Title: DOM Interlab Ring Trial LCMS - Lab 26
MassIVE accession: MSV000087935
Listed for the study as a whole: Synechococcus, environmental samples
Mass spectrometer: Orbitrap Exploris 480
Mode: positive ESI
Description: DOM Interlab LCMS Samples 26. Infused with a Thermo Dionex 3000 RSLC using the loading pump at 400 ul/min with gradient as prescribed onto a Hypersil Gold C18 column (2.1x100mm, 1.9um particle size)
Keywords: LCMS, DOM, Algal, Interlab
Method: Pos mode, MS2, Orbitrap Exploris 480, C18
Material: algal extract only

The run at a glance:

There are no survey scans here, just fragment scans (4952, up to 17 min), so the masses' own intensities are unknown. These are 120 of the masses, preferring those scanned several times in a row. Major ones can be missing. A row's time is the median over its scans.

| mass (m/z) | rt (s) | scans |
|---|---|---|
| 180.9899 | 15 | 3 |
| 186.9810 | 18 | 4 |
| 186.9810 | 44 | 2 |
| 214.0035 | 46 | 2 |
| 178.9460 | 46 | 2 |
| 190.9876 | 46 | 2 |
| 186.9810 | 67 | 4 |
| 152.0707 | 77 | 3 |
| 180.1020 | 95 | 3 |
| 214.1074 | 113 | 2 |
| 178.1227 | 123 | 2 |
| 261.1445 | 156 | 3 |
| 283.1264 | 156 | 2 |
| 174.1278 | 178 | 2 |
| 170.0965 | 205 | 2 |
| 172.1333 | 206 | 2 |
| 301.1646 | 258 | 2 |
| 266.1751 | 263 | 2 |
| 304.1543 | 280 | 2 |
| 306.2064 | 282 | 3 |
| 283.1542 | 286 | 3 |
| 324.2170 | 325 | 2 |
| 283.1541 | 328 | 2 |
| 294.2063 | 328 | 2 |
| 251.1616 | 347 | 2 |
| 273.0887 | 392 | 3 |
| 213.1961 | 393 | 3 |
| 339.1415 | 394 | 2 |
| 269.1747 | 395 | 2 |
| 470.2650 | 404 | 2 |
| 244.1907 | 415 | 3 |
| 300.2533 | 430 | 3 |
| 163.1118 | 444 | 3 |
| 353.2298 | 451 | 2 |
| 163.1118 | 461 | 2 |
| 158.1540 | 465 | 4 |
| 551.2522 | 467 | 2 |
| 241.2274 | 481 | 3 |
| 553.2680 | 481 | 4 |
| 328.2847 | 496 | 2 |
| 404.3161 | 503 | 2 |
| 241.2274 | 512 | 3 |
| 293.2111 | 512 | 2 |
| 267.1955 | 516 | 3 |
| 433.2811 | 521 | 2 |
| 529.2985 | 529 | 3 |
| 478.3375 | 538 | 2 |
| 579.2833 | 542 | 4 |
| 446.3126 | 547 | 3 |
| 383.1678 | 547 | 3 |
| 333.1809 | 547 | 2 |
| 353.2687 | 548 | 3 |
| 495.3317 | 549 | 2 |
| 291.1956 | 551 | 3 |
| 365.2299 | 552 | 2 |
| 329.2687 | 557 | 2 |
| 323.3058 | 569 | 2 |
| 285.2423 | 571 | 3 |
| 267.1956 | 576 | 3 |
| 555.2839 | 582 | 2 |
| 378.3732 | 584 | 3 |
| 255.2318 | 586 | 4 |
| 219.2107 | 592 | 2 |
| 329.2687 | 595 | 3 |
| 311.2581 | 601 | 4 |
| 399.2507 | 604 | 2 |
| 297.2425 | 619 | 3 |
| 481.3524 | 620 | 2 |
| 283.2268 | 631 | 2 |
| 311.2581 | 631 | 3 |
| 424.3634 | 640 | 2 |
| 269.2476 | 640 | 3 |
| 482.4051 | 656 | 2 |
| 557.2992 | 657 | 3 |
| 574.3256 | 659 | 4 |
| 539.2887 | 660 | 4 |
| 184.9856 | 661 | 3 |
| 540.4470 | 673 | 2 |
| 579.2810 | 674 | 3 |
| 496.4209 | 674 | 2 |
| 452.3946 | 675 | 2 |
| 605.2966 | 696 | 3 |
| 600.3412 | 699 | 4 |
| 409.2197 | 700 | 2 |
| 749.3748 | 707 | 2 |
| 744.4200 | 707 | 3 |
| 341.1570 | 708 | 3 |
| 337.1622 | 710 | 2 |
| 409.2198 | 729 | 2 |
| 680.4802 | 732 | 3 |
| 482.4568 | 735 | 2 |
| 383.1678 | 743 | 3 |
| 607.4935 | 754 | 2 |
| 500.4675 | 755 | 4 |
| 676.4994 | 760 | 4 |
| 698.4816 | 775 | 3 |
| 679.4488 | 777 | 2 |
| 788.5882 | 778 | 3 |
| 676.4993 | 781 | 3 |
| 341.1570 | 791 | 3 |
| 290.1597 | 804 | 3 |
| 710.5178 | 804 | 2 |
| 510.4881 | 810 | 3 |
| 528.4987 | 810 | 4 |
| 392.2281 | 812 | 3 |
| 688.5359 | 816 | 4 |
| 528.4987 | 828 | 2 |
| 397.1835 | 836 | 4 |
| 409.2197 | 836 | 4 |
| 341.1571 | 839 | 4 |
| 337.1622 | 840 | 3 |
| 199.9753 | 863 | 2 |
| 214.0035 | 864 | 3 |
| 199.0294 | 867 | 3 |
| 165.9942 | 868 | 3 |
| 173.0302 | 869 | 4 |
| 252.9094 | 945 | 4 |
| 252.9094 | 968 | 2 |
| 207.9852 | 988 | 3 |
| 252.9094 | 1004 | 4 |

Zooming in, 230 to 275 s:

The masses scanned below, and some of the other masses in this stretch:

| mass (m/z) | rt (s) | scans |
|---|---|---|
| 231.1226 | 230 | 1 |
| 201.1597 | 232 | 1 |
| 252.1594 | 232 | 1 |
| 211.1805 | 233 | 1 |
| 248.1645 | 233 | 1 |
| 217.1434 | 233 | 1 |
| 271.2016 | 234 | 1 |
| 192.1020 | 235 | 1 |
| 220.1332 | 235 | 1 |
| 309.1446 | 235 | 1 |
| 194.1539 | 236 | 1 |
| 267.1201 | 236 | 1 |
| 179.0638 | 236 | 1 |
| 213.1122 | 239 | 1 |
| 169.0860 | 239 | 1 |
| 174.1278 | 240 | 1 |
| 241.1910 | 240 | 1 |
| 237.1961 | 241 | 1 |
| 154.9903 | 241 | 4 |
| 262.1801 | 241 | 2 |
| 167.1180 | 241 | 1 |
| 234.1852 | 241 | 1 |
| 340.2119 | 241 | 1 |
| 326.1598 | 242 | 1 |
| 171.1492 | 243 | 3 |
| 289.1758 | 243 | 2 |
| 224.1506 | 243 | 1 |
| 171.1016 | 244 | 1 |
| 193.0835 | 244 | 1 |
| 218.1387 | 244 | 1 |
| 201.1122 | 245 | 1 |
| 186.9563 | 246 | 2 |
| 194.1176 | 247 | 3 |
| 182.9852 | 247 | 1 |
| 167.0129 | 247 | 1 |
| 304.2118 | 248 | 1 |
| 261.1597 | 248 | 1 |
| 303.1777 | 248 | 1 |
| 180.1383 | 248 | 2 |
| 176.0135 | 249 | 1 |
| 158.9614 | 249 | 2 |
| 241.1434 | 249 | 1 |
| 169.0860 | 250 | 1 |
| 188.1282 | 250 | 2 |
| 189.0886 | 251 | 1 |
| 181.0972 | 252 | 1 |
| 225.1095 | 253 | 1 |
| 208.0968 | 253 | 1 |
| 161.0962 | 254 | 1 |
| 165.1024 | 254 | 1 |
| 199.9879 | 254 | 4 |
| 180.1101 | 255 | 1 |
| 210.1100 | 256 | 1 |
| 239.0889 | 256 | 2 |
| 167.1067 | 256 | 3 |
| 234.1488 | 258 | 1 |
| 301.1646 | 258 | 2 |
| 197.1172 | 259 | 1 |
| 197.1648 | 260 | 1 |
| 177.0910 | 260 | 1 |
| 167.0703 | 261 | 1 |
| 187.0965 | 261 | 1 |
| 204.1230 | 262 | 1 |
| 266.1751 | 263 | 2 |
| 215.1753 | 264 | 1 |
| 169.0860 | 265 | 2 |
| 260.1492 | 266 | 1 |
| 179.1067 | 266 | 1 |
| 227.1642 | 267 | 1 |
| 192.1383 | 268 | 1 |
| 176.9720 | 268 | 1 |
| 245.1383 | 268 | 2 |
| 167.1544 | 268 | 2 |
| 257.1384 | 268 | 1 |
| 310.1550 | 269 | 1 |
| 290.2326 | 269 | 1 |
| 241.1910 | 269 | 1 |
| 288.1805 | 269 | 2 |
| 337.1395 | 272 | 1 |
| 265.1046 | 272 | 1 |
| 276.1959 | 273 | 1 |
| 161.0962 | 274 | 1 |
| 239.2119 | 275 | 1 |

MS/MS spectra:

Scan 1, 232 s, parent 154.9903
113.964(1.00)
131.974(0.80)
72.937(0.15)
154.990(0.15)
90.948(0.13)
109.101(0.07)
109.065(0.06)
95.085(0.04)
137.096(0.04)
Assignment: Likely inorganic or metal-containing ion.

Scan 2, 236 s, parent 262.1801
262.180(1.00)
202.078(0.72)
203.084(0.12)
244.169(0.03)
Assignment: Best ion formula, uncertain: C16H24NO2+.

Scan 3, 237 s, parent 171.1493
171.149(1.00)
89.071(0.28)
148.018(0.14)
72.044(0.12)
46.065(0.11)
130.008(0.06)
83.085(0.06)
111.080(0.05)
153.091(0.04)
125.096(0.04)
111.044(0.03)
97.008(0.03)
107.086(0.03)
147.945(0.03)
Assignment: Likely formula C9H18N2O ([M+H]+, ion C9H19N2O+).
Ranked candidates for C9H18N2O [M+H]+: 0.44 3-Cyclohexyl-1,1-dimethylurea, CN(C)C(=O)NC1CCCCC1; 0.56 other
Assigned peaks: 46.065 C2H8N+; 72.044 C3H6NO+ (loss of C6H13N); 83.085 C6H11+ (loss of C3H8N2O); 89.071 C3H9N2O+ (loss of C6H10); 107.086 C8H11+; 111.080 C7H11O+ (loss of C2H8N2); 125.096 C8H13O+ (loss of CH6N2); 171.149 precursor

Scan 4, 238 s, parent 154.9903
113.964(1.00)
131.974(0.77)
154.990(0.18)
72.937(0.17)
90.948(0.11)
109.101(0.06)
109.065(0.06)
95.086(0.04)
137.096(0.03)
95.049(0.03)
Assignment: Likely inorganic or metal-containing ion.

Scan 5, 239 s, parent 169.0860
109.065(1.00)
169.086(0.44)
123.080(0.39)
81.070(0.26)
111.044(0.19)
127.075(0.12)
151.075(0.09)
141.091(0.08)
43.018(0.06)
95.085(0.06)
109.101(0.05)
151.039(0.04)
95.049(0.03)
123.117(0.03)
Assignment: Likely formula C9H12O3 ([M+H]+, ion C9H13O3+).
Ranked candidates for C9H12O3 [M+H]+: 0.27 3-methyl-2-(3-oxobutyl)-2H-furan-5-one, CC(=O)CCC1OC(=O)C=C1C; 0.14 3,5-dimethyl-5-(2-oxopropyl)furan-2-one, CC(=O)CC1(C)C=C(C)C(=O)O1; 0.05 CC(=O)CCC1=C(C)COC1=O (in silico); 0.54 other
Assigned peaks: 43.018 C2H3O+; 81.070 C6H9+ (loss of C3H4O3); 95.085 C7H11+ (loss of C2H2O3); 109.065 C7H9O+ (loss of C2H4O2); 111.044 C6H7O2+ (loss of C3H6O); 123.080 C8H11O+ (loss of CH2O2); 127.075 C7H11O2+ (loss of C2H2O); 141.091 C8H13O2+ (loss of CO); 151.075 C9H11O2+ (loss of H2O); 169.086 precursor

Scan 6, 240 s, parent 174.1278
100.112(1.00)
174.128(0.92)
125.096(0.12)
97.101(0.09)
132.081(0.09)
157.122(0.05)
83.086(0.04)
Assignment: The ion is C12H16N+.

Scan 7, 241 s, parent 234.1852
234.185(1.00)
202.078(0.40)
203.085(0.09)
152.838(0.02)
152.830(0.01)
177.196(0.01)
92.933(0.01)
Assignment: Best ion formula, uncertain: C15H24NO+.

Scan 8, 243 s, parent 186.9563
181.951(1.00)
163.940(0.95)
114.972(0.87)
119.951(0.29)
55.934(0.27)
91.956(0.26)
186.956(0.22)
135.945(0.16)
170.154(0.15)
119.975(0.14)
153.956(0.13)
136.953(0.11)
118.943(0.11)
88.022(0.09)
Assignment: Likely inorganic or metal-containing ion.

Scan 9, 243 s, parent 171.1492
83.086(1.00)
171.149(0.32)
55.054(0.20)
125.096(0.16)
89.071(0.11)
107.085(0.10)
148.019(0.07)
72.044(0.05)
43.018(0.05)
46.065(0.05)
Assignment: Likely formula C9H18N2O ([M+H]+, ion C9H19N2O+).
Ranked candidates for C9H18N2O [M+H]+: 0.17 3-Cyclohexyl-1,1-dimethylurea, CN(C)C(=O)NC1CCCCC1; 0.05 1-Cyclohexyl-3-ethylurea, CCNC(=O)NC1CCCCC1; 0.78 other
Assigned peaks: 43.018 C2H3O+; 46.065 C2H8N+; 55.054 C4H7+; 72.044 C3H6NO+ (loss of C6H13N); 83.086 C6H11+ (loss of C3H8N2O); 89.071 C3H9N2O+ (loss of C6H10); 107.085 C8H11+; 125.096 C8H13O+ (loss of CH6N2); 171.149 precursor

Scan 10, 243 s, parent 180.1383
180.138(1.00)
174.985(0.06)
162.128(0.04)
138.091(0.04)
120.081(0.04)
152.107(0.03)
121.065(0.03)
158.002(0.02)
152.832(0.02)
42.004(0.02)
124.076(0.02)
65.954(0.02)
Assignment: The ion is C11H18NO+.
Assigned peaks: 120.081 C8H10N+ (loss of C3H8O); 121.065 C8H9O+ (loss of C3H9N); 124.076 C7H10NO+ (loss of C4H8); 138.091 C8H12NO+ (loss of C3H6); 152.107 C9H14NO+ (loss of C2H4); 162.128 C11H16N+ (loss of H2O); 180.138 precursor

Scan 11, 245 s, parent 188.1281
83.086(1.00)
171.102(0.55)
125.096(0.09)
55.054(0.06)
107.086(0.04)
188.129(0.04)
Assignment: Likely formula C9H14O3 ([M+NH4]+, ion C9H18NO3+).
Assigned peaks: 55.054 C4H7+; 83.086 C6H11+; 107.086 C8H11+; 125.096 C8H13O+ (loss of CH5NO2); 171.102 C9H15O3+ (loss of NH3); 188.129 precursor

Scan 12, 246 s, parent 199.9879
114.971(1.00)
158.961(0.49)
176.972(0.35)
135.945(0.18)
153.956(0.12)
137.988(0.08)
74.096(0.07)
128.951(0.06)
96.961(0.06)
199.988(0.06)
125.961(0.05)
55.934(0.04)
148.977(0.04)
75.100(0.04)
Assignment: Likely inorganic or metal-containing ion.

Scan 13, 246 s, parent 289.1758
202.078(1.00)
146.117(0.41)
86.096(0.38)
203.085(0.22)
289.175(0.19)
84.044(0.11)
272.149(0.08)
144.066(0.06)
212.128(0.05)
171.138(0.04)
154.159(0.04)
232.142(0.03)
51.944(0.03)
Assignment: Likely formula C13H24N2O5 ([M+H]+, ion C13H25N2O5+).

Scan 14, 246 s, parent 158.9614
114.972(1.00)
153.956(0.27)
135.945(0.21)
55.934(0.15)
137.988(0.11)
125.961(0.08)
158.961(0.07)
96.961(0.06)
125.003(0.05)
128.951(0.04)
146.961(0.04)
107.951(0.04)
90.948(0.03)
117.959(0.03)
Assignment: Likely salt cluster ion.

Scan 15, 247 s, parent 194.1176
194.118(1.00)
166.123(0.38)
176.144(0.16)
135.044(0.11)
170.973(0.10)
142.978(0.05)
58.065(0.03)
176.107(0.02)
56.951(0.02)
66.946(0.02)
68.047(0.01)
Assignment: Likely formula C11H15NO2 ([M+H]+, ion C11H16NO2+).
Assigned peaks: 58.065 C3H8N+; 135.044 C8H7O2+ (loss of C3H9N); 166.123 C10H16NO+ (loss of CO); 176.107 C11H14NO+ (loss of H2O); 194.118 precursor

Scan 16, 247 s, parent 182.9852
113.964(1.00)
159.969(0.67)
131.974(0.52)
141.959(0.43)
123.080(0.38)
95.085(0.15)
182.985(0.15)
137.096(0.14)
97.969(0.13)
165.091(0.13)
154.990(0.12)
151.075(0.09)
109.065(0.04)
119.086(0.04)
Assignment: Losses from the precursor: CO to 154.990.

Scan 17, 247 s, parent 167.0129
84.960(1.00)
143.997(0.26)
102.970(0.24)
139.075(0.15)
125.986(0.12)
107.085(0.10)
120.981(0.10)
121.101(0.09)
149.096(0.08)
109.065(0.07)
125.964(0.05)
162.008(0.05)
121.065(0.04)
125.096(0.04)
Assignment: Likely inorganic or metal-containing ion.

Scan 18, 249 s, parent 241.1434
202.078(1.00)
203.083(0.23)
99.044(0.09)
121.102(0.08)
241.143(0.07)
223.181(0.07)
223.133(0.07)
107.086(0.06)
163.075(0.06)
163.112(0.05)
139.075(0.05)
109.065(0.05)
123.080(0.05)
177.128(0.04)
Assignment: The ion is C13H21O4+. Another ion of the same compound would help confirm this. Some main peaks are unassigned, so the spectrum may be mixed.

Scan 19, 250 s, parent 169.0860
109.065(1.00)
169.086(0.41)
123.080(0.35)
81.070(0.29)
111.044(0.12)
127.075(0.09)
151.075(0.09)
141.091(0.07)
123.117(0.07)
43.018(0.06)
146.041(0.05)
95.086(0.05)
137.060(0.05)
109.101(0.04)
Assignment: Likely formula C9H12O3 ([M+H]+, ion C9H13O3+).
Ranked candidates for C9H12O3 [M+H]+: 0.27 3-methyl-2-(3-oxobutyl)-2H-furan-5-one, CC(=O)CCC1OC(=O)C=C1C; 0.14 3,5-dimethyl-5-(2-oxopropyl)furan-2-one, CC(=O)CC1(C)C=C(C)C(=O)O1; 0.05 CC(=O)CCC1=C(C)COC1=O (in silico); 0.54 other
Assigned peaks: 43.018 C2H3O+; 81.070 C6H9+ (loss of C3H4O3); 95.086 C7H11+ (loss of C2H2O3); 109.065 C7H9O+ (loss of C2H4O2); 111.044 C6H7O2+ (loss of C3H6O); 123.080 C8H11O+ (loss of CH2O2); 127.075 C7H11O2+ (loss of C2H2O); 137.060 C8H9O2+ (loss of CH4O); 141.091 C8H13O2+ (loss of CO); 151.075 C9H11O2+ (loss of H2O); 169.086 precursor

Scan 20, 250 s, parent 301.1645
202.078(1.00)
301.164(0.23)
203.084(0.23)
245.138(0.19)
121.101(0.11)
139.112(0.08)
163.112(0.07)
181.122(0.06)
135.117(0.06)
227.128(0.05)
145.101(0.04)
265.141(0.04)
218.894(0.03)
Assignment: Losses from the precursor: C6H12O6 to 121.101. By mass alone: 163.112 C11H15O+, 139.112 C9H15O+, 135.117 C10H15+, 121.101 C9H13+.

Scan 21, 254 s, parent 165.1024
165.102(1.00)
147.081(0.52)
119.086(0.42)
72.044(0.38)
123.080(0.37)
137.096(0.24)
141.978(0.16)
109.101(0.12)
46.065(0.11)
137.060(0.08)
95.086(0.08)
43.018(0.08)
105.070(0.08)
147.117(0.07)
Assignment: Likely formula C9H12N2O ([M+H]+, ion C9H13N2O+).

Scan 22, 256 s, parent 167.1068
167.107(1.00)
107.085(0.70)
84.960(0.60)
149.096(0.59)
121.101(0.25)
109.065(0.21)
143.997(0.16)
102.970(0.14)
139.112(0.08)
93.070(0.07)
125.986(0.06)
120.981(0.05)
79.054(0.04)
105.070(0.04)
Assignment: The ion is C10H15O2+.
Assigned peaks: 79.054 C6H7+ (loss of C4H8O2); 93.070 C7H9+ (loss of C3H6O2); 105.070 C8H9+ (loss of C2H6O2); 107.085 C8H11+ (loss of C2H4O2); 109.065 C7H9O+ (loss of C3H6O); 121.101 C9H13+ (loss of CH2O2); 139.112 C9H15O+ (loss of CO); 149.096 C10H13O+ (loss of H2O); 167.107 precursor

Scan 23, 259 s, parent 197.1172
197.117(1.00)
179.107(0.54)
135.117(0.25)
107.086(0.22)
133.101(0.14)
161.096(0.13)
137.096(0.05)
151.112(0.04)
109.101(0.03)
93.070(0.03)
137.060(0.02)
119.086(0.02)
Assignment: Level 2: Loliolide | C11H16O3 | [M+H]+ | CC1(C)CC(O)CC2(C)OC(=O)C=C12.
Assigned peaks: 93.070 C7H9+; 107.086 C8H11+ (loss of C3H6O3); 109.101 C8H13+ (loss of C3H4O3); 119.086 C9H11+ (loss of C2H6O3); 133.101 C10H13+ (loss of CH2O2 + H2O); 135.117 C10H15+ (loss of CH2O3); 137.060 C8H9O2+ (loss of C3H8O); 137.096 C9H13O+ (loss of C2H4O2); 151.112 C10H15O+ (loss of CH2O2); 161.096 C11H13O+ (loss of 2 H2O); 179.107 C11H15O2+ (loss of H2O); 197.117 precursor

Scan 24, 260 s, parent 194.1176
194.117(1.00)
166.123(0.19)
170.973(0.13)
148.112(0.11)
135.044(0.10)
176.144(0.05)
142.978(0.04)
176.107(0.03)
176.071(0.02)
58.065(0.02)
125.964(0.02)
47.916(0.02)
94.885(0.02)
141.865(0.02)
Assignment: Likely formula C11H15NO2 ([M+H]+, ion C11H16NO2+). Class: Pyridines and derivatives.
Assigned peaks: 58.065 C3H8N+; 135.044 C8H7O2+ (loss of C3H9N); 148.112 C10H14N+ (loss of CH2O2); 166.123 C10H16NO+ (loss of CO); 176.107 C11H14NO+ (loss of H2O); 194.117 precursor

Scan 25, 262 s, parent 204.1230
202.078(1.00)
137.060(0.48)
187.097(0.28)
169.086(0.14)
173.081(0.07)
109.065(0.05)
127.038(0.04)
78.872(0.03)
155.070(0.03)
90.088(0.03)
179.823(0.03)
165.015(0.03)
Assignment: Best ion formula, uncertain: C9H18NO4+.

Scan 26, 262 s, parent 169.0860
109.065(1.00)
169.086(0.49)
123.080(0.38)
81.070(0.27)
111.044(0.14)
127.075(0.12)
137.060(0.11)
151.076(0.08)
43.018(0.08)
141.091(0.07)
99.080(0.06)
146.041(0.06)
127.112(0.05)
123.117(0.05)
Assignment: The ion is C9H13O3+.
Assigned peaks: 43.018 C2H3O+; 81.070 C6H9+ (loss of C3H4O3); 99.080 C6H11O+ (loss of C3H2O2); 109.065 C7H9O+ (loss of C2H4O2); 111.044 C6H7O2+ (loss of C3H6O); 123.080 C8H11O+ (loss of CH2O2); 127.075 C7H11O2+ (loss of C2H2O); 137.060 C8H9O2+ (loss of CH4O); 141.091 C8H13O2+ (loss of CO); 151.076 C9H11O2+ (loss of H2O); 169.086 precursor

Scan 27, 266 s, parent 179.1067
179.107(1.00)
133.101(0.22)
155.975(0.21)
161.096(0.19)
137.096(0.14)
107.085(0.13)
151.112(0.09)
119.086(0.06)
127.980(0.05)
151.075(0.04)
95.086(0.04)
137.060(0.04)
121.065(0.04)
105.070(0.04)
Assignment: The ion is C11H15O2+.
Assigned peaks: 95.086 C7H11+ (loss of C4H4O2); 105.070 C8H9+ (loss of C3H6O2); 107.085 C8H11+ (loss of C3H4O2); 119.086 C9H11+ (loss of C2H4O2); 121.065 C8H9O+ (loss of C3H6O); 133.101 C10H13+ (loss of CH2O2); 137.060 C8H9O2+ (loss of C3H6); 137.096 C9H13O+ (loss of C2H2O); 151.075 C9H11O2+ (loss of C2H4); 151.112 C10H15O+ (loss of CO); 161.096 C11H13O+ (loss of H2O); 179.107 precursor

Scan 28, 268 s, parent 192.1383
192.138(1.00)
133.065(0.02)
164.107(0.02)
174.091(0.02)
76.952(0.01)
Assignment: Likely formula C12H17NO ([M+H]+, ion C12H18NO+).
Assigned peaks: 133.065 C9H9O+ (loss of C3H9N); 164.107 C10H14NO+ (loss of C2H4); 192.138 precursor

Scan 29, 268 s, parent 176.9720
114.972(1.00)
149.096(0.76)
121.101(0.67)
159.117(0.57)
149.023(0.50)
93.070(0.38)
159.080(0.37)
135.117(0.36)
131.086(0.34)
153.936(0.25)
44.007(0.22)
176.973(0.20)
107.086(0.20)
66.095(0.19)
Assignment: Unknown.

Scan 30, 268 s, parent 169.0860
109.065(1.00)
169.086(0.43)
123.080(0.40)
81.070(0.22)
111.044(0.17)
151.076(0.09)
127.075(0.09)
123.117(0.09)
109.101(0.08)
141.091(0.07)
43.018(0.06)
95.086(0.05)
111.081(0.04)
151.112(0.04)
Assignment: The ion is C9H13O3+.
Assigned peaks: 43.018 C2H3O+; 81.070 C6H9+ (loss of C3H4O3); 95.086 C7H11+ (loss of C2H2O3); 109.065 C7H9O+ (loss of C2H4O2); 111.044 C6H7O2+ (loss of C3H6O); 111.081 C7H11O+ (loss of C2H2O2); 123.080 C8H11O+ (loss of CH2O2); 127.075 C7H11O2+ (loss of C2H2O); 141.091 C8H13O2+ (loss of CO); 151.076 C9H11O2+ (loss of H2O); 169.086 precursor

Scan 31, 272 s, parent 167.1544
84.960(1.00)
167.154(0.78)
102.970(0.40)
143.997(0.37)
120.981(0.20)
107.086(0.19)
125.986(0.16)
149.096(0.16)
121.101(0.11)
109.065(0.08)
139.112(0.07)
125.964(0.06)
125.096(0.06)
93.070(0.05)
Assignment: Likely inorganic or metal-containing ion.

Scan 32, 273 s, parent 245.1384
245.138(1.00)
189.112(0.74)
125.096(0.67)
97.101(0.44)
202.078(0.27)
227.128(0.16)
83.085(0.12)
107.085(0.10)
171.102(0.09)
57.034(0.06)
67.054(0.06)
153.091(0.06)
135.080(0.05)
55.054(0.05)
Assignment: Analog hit: Diethyl 2-methyl-3-oxosuccinate | CCOC(=O)C(=O)C(C)C(=O)OCC | [M+H]+ | delta +42.0470 | +C3H6. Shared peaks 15, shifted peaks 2. Ion C12H21O5+, neutral C12H20O5. The formula is firmer than the structure.
Assigned peaks: 55.054 C4H7+; 57.034 C3H5O+; 67.054 C5H7+; 83.085 C6H11+; 97.101 C7H13+; 107.085 C8H11+; 125.096 C8H13O+; 135.080 C9H11O+; 153.091 C9H13O2+ (loss of C3H8O3); 171.102 C9H15O3+ (loss of C3H6O2); 189.112 C9H17O4+ (loss of C3H4O); 245.138 precursor

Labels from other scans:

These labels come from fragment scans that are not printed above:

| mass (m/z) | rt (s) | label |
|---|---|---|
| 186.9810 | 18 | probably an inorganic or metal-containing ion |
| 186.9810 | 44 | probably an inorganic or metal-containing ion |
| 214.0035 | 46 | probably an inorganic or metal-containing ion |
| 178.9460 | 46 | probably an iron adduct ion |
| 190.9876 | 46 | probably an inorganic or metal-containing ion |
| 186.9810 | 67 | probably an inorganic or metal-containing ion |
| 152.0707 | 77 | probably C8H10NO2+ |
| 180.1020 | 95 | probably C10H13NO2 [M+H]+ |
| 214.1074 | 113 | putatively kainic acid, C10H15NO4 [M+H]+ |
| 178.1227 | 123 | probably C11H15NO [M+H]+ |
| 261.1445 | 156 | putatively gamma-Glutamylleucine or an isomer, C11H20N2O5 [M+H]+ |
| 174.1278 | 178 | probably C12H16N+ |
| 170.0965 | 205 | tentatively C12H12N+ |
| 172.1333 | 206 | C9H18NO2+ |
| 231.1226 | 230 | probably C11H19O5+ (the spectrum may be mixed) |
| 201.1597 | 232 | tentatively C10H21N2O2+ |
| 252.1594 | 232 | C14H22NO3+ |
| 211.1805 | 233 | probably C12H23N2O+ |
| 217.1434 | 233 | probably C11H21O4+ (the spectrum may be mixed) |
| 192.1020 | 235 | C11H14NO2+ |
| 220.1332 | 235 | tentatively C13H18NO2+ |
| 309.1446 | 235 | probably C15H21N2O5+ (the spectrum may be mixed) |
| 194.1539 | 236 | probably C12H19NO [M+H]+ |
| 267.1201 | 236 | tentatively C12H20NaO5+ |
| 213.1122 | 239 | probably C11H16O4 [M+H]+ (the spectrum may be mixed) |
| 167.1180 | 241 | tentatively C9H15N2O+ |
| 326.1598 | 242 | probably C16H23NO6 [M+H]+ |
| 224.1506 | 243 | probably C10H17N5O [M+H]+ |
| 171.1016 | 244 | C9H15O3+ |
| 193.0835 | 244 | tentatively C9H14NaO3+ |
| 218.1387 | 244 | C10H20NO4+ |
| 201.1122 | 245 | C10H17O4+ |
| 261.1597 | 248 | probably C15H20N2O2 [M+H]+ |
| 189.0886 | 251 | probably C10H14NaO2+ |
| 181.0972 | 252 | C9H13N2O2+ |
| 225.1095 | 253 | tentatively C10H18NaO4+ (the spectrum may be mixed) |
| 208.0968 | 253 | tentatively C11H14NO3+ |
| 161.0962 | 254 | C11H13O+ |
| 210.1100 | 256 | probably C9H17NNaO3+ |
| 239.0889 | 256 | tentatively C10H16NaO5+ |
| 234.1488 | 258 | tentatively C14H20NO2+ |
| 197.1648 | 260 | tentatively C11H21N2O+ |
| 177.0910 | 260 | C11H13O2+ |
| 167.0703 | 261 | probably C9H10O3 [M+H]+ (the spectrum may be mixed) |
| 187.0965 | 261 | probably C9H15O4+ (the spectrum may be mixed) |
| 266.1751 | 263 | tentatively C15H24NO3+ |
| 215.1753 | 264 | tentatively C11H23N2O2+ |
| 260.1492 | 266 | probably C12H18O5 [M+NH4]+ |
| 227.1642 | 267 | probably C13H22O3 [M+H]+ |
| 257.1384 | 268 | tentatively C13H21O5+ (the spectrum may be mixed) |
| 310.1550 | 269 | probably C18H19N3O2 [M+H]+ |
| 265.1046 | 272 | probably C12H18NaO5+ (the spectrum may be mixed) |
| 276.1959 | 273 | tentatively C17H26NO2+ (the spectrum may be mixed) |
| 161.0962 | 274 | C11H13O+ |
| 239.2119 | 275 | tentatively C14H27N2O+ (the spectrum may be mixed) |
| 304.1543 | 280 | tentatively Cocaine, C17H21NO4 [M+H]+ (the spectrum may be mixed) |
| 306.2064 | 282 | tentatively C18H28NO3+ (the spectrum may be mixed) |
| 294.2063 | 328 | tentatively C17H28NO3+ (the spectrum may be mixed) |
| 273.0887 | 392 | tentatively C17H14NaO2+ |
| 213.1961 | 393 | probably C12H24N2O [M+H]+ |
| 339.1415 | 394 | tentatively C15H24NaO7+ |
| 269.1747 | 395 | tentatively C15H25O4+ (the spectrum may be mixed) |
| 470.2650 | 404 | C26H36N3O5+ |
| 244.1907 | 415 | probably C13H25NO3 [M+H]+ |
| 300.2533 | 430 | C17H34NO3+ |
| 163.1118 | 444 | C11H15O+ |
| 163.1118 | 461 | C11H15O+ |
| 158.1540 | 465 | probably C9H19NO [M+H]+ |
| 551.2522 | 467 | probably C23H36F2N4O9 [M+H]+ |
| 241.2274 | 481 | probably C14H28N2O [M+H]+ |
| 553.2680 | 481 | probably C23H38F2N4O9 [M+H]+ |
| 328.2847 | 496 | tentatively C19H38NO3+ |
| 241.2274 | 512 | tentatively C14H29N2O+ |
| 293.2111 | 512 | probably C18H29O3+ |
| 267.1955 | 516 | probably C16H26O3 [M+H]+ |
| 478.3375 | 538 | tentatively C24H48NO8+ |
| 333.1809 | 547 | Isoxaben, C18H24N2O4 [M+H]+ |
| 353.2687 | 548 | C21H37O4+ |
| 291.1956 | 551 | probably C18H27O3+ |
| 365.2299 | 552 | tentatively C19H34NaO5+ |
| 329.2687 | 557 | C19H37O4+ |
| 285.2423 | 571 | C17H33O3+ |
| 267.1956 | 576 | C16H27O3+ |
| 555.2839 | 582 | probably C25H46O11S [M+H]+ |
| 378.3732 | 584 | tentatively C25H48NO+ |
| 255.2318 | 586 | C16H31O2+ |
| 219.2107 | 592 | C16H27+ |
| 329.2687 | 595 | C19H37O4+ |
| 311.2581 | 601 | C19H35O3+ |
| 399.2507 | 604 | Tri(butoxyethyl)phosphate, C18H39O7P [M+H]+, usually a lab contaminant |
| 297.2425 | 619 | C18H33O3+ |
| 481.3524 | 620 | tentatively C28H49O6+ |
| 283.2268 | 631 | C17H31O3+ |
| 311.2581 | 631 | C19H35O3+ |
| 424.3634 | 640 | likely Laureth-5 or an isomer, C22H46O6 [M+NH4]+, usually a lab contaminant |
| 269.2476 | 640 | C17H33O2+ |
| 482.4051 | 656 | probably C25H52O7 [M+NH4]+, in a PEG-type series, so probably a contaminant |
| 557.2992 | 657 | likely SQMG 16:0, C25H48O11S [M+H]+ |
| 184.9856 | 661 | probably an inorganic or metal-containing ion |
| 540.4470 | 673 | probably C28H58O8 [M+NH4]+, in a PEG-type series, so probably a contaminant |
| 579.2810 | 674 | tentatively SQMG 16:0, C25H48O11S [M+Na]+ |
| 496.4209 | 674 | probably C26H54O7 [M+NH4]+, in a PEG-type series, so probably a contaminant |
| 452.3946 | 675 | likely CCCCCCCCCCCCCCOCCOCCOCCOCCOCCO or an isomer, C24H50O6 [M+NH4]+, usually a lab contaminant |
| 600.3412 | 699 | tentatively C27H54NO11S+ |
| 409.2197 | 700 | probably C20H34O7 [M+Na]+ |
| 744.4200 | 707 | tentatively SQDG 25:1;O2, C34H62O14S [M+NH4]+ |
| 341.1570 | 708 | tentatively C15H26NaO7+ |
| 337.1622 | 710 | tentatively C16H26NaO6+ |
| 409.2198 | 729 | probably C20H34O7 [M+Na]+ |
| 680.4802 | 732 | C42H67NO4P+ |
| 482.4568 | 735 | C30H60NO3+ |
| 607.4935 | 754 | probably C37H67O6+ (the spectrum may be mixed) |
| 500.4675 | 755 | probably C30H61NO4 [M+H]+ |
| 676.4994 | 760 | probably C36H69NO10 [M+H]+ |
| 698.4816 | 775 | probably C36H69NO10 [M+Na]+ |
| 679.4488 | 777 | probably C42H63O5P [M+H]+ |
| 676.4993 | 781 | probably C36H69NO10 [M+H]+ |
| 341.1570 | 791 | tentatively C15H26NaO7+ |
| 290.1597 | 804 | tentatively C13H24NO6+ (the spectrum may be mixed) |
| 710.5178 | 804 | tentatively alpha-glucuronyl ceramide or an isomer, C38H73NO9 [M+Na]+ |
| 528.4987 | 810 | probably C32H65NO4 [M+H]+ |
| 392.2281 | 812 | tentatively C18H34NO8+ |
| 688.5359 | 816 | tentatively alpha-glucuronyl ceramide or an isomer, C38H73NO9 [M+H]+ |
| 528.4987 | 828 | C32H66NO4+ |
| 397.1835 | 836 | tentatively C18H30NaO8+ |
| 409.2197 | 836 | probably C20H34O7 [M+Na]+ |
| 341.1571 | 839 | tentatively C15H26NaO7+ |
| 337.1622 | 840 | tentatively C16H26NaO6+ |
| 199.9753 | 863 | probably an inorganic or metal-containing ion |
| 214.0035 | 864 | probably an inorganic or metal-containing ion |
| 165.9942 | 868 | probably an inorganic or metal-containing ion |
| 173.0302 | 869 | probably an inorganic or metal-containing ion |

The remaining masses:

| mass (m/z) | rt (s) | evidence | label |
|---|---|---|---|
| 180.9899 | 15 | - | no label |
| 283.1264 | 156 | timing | probably [M+Na]+ of the molecule that gives 261.1445 (putatively gamma-Glutamylleucine or an isomer) |
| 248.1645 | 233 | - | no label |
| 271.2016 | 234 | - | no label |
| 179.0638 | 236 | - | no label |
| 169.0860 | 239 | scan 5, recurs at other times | probably C9H12O3 [M+H]+ (perhaps background, or a peak's tail) |
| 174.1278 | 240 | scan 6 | probably C12H16N+ |
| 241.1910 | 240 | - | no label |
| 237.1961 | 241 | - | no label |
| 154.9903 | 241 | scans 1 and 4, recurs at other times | probably an inorganic or metal-containing ion (perhaps background, or a peak's tail) |
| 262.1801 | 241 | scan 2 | tentatively C16H24NO2+ |
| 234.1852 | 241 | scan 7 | tentatively C15H24NO+ |
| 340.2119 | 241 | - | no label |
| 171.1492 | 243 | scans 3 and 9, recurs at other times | probably C9H18N2O [M+H]+ (perhaps background, or a peak's tail) |
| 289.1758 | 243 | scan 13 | probably C13H24N2O5 [M+H]+ |
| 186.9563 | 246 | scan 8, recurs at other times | probably an inorganic or metal-containing ion (perhaps background, or a peak's tail) |
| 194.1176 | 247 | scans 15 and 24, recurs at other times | probably C11H15NO2 [M+H]+ (perhaps background, or a peak's tail) |
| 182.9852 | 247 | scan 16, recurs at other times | no label (perhaps background, or a peak's tail) |
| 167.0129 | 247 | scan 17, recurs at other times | probably an inorganic or metal-containing ion (perhaps background, or a peak's tail) |
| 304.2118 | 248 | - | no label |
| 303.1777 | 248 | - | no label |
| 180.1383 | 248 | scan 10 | C11H18NO+ |
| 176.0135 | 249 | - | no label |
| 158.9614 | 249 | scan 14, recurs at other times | probably a salt cluster ion (perhaps background, or a peak's tail) |
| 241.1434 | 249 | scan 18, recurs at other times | probably C13H21O4+ (the spectrum may be mixed) (perhaps background, or a peak's tail) |
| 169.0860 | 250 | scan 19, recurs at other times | probably C9H12O3 [M+H]+ (perhaps background, or a peak's tail) |
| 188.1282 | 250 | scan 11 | probably C9H14O3 [M+NH4]+ |
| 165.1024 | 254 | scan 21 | probably C9H12N2O [M+H]+ |
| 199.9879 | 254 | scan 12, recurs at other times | probably an inorganic or metal-containing ion (perhaps background, or a peak's tail) |
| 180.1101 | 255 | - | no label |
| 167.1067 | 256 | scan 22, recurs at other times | C10H15O2+ (perhaps background, or a peak's tail) |
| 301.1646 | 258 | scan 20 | no label |
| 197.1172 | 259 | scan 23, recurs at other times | putatively Loliolide, C11H16O3 [M+H]+ (perhaps background, or a peak's tail) |
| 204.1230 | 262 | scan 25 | tentatively C9H18NO4+ |
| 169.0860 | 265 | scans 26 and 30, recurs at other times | C9H13O3+ (perhaps background, or a peak's tail) |
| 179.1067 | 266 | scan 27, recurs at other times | C11H15O2+ (perhaps background, or a peak's tail) |
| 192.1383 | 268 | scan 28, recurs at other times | probably C12H17NO [M+H]+ (perhaps background, or a peak's tail) |
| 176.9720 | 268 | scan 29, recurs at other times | no label (perhaps background, or a peak's tail) |
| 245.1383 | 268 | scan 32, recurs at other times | probably C12H20O5 [M+H]+ (perhaps background, or a peak's tail) |
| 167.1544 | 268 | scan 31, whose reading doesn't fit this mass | no label |
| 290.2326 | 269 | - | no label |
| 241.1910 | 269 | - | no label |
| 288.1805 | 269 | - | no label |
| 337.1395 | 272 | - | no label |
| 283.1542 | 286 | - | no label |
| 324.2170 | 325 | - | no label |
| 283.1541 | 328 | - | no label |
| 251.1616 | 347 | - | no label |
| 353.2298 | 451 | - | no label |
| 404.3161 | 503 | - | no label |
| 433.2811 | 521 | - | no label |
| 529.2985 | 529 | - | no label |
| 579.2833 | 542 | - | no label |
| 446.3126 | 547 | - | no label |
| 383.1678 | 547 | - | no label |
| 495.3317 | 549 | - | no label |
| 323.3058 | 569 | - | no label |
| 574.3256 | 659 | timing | probably [M+NH4]+ of the molecule that gives 557.2992 (likely SQMG 16:0) |
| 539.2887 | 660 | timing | probably [M+H-H2O]+ of the molecule that gives 557.2992 (likely SQMG 16:0) |
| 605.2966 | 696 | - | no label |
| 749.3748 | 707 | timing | probably [M+Na]+ of the molecule that gives 744.4200 (tentatively SQDG 25:1;O2) |
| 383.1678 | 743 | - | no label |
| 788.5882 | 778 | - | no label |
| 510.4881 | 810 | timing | probably [M+H-H2O]+ of the molecule that gives 528.4987 (C32H65NO4) |
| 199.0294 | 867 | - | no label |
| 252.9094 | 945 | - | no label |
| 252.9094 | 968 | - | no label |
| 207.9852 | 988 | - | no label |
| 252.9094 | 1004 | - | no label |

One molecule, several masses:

- At 156 s, 2 masses probably come from one molecule, putatively gamma-Glutamylleucine or an isomer (C11H20N2O5): 261.1445 [M+H]+ and 283.1264 [M+Na]+.
- At 657 s, 3 masses probably come from one molecule, likely SQMG 16:0 (C25H48O11S): 557.2992 [M+H]+, 574.3256 [M+NH4]+ and 539.2887 [M+H-H2O]+.
- At 707 s, 2 masses probably come from one molecule, tentatively SQDG 25:1;O2 (C34H62O14S): 744.4200 [M+NH4]+ and 749.3748 [M+Na]+.
- At 810 s, 2 masses probably come from one molecule, C32H65NO4: 528.4987 [M+H]+ and 510.4881 [M+H-H2O]+.